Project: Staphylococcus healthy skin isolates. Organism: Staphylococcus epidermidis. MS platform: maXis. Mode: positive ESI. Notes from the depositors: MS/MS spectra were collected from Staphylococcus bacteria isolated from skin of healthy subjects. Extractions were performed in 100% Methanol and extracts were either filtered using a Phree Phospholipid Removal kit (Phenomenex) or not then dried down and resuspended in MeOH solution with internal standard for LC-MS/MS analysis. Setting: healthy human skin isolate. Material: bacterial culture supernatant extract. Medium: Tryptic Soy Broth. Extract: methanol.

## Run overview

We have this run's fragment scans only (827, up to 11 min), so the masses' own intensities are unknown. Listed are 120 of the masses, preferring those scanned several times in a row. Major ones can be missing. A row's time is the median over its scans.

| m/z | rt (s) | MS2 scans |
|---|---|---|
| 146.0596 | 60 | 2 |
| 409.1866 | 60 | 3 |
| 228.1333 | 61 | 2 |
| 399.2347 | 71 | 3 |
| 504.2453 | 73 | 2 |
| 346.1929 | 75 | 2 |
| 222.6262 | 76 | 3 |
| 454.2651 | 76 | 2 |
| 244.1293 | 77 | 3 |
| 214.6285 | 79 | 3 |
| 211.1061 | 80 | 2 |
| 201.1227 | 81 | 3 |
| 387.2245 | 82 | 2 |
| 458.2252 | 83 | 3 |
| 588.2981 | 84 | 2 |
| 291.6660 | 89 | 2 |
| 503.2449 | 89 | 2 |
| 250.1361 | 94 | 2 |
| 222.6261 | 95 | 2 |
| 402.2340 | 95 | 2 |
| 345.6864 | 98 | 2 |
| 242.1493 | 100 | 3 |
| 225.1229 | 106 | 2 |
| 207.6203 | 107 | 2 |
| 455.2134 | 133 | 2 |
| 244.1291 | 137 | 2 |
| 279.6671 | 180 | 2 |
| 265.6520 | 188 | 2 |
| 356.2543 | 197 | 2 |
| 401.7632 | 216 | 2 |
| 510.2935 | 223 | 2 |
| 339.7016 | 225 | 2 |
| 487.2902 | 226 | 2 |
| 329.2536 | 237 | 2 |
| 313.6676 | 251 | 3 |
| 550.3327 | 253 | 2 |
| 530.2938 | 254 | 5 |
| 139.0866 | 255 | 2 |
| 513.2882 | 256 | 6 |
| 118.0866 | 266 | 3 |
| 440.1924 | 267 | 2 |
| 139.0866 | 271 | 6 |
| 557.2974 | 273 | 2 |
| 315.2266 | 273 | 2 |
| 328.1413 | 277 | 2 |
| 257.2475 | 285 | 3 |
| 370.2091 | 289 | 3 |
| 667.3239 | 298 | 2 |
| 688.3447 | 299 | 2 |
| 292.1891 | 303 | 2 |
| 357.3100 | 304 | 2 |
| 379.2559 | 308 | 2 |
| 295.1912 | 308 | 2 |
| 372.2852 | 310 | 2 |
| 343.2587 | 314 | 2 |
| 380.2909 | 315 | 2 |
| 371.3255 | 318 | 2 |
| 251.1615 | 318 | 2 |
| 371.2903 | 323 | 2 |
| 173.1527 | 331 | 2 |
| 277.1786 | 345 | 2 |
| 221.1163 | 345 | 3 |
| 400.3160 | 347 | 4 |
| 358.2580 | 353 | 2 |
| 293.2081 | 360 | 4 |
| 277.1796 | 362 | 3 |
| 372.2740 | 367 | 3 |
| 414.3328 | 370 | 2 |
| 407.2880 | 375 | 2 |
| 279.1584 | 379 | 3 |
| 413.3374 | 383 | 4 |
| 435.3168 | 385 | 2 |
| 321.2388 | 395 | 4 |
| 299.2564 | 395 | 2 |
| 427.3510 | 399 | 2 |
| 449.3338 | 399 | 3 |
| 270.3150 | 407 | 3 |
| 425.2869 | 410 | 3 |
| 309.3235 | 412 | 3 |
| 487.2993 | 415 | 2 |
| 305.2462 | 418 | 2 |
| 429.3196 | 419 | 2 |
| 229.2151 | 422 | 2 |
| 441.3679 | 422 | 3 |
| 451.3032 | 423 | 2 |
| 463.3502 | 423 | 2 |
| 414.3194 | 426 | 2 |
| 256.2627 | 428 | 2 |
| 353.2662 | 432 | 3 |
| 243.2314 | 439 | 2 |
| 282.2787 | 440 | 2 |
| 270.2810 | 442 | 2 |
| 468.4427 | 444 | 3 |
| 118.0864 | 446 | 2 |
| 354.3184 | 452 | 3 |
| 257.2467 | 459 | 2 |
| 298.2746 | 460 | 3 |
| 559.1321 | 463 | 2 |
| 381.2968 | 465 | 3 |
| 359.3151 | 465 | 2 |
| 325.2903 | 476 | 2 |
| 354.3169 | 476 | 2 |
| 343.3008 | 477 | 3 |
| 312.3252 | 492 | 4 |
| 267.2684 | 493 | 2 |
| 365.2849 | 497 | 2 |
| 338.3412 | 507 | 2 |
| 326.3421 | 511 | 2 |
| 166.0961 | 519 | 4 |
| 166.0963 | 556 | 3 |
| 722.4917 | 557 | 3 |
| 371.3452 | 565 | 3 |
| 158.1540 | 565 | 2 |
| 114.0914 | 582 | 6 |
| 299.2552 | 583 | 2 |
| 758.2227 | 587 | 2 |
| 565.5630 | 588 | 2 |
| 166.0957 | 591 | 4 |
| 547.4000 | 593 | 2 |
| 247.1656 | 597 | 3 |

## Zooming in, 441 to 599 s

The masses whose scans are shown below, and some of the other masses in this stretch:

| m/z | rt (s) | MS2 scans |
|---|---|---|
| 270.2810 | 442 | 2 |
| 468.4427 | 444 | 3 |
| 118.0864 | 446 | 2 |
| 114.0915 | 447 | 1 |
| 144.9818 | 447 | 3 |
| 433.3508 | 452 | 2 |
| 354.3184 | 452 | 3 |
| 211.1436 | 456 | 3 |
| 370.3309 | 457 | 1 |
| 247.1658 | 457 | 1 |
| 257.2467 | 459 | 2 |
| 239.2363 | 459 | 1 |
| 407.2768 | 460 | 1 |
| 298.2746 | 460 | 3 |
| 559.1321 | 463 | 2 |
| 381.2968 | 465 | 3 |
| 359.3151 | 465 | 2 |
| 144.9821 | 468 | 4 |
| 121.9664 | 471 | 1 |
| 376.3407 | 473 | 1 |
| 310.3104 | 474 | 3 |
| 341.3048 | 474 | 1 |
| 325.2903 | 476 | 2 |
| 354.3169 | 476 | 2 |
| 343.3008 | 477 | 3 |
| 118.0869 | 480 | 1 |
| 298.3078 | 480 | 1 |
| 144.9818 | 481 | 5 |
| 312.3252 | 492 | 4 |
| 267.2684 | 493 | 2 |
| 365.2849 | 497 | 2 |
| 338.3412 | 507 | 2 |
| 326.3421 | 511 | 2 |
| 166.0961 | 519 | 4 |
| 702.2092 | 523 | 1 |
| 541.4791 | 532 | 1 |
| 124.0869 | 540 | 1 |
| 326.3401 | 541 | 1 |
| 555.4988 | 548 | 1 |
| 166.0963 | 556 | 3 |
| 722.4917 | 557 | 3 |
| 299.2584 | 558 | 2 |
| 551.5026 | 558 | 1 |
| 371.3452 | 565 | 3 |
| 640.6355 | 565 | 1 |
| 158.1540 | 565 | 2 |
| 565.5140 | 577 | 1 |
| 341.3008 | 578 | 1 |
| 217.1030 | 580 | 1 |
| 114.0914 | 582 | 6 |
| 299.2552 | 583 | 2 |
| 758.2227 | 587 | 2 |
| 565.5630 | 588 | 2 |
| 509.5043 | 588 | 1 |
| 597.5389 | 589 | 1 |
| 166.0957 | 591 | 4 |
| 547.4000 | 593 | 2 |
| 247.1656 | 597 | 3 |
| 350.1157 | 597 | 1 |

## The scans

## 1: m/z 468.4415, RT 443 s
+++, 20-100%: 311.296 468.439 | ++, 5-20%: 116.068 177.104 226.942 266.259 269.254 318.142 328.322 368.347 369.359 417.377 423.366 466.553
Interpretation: Ion formula probably C29H58NO3+. A better scan would help confirm this.

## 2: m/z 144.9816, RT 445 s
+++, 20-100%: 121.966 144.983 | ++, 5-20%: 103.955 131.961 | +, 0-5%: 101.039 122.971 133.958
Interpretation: Likely inorganic or metal-containing ion. Estimated probability 0.80.

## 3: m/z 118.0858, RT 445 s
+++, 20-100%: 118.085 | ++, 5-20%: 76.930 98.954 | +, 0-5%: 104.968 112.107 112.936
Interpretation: Ion formula probably C5H12NO2+.

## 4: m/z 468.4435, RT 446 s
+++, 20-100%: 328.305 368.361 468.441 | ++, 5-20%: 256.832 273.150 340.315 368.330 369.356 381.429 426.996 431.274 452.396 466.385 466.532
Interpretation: Ion formula probably C29H58NO3+. A better scan would help confirm this.

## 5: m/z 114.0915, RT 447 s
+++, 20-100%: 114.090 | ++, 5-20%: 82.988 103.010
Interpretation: Ion formula probably C6H12NO+. This ion alone may not settle the call.

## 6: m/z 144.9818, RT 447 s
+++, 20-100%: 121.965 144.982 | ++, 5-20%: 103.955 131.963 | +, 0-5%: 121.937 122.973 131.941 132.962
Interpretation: Likely inorganic or metal-containing ion. Estimated probability 0.80.

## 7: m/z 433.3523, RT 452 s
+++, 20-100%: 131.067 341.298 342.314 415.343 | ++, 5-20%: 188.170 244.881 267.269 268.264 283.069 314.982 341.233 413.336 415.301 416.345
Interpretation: [M+H]+ of C24H48O6; a weak lead is 3-(2,3-Dihydroxypropoxy)-2-hydroxypropyl stearate, CCCCCCCCCCCCCCCCCC(=O)OCC(O)COCC(O)CO or something close to it. A better scan would help confirm this. Estimated probability 0.55.
Peak formulas, by exact mass:
267.269 C18H35O+
415.343 C24H47O5+ (loss of H2O)

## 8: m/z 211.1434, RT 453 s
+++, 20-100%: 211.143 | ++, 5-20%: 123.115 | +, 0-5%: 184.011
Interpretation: C11H19N2O2+; most likely C11H18N2O2 as [M+H]+. No structure assigned. A better scan would help confirm this. Estimated probability 0.75.
Peak formulas, by exact mass:
123.115 C9H15+ (loss of C2H4N2O2)
211.143 precursor

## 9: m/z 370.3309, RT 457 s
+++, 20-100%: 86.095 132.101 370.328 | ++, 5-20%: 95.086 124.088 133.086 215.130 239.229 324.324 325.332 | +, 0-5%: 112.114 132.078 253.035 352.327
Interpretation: C22H44NO3+; most likely C22H43NO3 as [M+H]+. No structure assigned. Estimated probability 0.94.
Candidates for C22H43NO3 [M+H]+, with the chance of each:
Leu-C16:0, CCCCCCCCCCCCCCCC(=O)NC(CC(C)C)C(=O)O, p=0.38
N-Palmitoyl isoleucine, CCCCCCCCCCCCCCCC(=O)NC(C(=O)O)C(C)CC, p=0.15
none of these, p=0.47
Peak formulas, by exact mass:
86.095 C5H12N+
95.086 C7H11+
132.101 C6H14NO2+
324.324 C21H42NO+ (loss of CH2O2)
370.328 precursor

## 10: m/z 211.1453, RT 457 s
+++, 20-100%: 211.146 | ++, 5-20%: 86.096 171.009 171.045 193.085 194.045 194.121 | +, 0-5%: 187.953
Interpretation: Ion formula probably C11H19N2O2+. A better scan would help confirm this.

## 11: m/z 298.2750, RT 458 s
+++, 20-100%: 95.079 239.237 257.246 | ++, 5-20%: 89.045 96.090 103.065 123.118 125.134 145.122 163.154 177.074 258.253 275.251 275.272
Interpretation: Ion formula probably C18H36NO2+. Estimated probability 0.86.
Peak formulas, by exact mass:
123.118 C9H15+
125.134 C9H17+
145.122 C8H17O2+
239.237 C16H31O+ (loss of C2H5NO)
257.246 C16H33O2+ (loss of C2H3N)

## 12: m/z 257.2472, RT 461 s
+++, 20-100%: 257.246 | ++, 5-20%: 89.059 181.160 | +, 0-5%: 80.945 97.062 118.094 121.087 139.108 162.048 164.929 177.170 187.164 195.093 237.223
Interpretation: Ion formula probably C16H33O2+.

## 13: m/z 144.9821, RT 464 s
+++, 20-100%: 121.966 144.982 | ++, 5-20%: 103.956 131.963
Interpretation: Ion formula probably C5H2N2NaS+. A better scan would help confirm this. Some main peaks are unassigned, so the spectrum may be mixed.

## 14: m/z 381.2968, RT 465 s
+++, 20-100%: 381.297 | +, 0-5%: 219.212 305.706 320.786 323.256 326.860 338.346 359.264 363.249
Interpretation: The ion is C21H42NaO4+. This ion alone may not settle the call.

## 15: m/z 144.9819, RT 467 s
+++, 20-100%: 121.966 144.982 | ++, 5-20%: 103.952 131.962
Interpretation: Likely inorganic or metal-containing ion. Estimated probability 0.80.

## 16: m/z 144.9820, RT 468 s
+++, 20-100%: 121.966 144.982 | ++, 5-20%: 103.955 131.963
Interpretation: Probably not a sample metabolite as such: chromium adduct ion, CrC2H7NO3+. Estimated probability 0.86.

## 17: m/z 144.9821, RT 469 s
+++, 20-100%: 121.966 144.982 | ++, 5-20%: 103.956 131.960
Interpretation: Probably not a sample metabolite as such: chromium adduct ion, CrC2H7NO3+. Estimated probability 0.86.

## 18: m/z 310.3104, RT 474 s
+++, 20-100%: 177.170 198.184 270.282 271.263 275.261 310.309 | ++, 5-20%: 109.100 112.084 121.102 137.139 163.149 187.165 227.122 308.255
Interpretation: The ion is C20H40NO+. A better scan would help confirm this.

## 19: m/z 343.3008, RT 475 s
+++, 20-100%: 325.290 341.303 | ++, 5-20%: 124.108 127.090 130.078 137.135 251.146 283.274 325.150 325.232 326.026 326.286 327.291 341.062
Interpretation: Losses from the precursor: H2O to 325.290. Candidate ion formulas, none certain: C24H39O+ 0.32.

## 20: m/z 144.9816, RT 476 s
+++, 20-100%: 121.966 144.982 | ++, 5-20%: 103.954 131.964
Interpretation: Likely inorganic or metal-containing ion. Estimated probability 0.80.

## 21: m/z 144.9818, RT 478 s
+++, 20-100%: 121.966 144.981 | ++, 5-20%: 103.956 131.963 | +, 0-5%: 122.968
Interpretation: Likely inorganic or metal-containing ion. Estimated probability 0.80.

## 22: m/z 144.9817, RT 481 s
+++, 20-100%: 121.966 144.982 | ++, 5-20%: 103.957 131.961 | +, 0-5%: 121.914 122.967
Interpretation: Likely inorganic or metal-containing ion. Estimated probability 0.80.

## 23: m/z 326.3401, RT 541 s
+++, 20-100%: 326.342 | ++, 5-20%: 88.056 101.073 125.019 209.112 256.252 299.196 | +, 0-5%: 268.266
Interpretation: Ion formula probably C21H44NO+. A better scan would help confirm this.

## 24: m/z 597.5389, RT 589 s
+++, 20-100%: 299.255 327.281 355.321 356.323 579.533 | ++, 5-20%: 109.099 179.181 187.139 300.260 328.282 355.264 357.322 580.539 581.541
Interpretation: Ion formula probably C37H73O5+. Estimated probability 0.65.
Peak formulas, by exact mass:
179.181 C13H23+
299.255 C18H35O3+
355.321 C22H43O3+
579.533 C37H71O4+ (loss of H2O)

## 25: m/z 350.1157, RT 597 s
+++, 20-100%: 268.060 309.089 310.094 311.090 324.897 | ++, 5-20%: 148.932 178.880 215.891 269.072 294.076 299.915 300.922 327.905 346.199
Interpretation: Candidate ion formulas, none certain: C17H21NO5P+ 0.33.

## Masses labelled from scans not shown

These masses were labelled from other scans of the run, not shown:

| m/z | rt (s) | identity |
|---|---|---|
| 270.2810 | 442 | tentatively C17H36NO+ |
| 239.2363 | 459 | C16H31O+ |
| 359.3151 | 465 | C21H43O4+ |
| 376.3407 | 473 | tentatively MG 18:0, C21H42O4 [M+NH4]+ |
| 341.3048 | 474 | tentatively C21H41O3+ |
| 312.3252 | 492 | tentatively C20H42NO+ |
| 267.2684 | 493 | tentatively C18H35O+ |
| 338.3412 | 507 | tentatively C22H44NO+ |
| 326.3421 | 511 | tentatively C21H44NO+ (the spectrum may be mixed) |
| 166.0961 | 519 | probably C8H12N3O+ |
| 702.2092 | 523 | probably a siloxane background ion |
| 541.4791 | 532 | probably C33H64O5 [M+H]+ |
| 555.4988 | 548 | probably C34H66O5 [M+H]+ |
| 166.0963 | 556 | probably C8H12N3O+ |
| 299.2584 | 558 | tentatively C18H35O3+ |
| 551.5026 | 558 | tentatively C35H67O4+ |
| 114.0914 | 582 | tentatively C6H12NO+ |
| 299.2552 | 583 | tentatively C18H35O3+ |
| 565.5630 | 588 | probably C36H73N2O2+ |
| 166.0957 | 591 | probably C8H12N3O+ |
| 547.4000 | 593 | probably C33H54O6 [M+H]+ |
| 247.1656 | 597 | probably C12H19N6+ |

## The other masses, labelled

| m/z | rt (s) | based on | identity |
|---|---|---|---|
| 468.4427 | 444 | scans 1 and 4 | tentatively C29H58NO3+ |
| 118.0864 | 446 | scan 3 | tentatively C5H12NO2+ |
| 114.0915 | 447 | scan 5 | tentatively C6H12NO+ |
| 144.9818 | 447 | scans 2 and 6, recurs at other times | probably an inorganic or metal-containing ion (perhaps background, or a peak's tail) |
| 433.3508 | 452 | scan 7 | tentatively 3-(2,3-Dihydroxypropoxy)-2-hydroxypropyl stearate or an isomer, C24H48O6 [M+H]+, usually a lab contaminant |
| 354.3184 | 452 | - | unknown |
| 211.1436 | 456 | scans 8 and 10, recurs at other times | probably C11H18N2O2 [M+H]+ (perhaps background, or a peak's tail) |
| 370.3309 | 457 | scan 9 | probably C22H43NO3 [M+H]+ |
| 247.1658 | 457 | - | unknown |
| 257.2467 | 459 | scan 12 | tentatively C16H33O2+ |
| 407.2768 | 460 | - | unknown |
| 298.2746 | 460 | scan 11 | tentatively C18H36NO2+ |
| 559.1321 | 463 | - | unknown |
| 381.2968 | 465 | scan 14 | probably C21H42NaO4+ |
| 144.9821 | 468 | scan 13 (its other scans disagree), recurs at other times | tentatively C5H2N2NaS+ (the spectrum may be mixed) (perhaps background, or a peak's tail) |
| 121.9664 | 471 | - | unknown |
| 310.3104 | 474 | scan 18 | probably C20H40NO+ |
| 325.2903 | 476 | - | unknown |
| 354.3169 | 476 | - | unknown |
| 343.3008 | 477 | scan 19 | unknown |
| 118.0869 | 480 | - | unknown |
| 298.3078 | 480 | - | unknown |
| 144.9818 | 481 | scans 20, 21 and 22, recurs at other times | probably an inorganic or metal-containing ion (perhaps background, or a peak's tail) |
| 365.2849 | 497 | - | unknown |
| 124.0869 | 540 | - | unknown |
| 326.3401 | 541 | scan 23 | tentatively C21H44NO+ |
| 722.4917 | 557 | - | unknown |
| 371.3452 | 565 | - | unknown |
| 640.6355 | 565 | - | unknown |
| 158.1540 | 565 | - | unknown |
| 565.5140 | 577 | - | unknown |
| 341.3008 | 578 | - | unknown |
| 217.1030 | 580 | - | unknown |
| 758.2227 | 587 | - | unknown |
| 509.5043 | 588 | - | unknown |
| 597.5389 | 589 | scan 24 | tentatively C37H73O5+ |
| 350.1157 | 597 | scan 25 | unknown |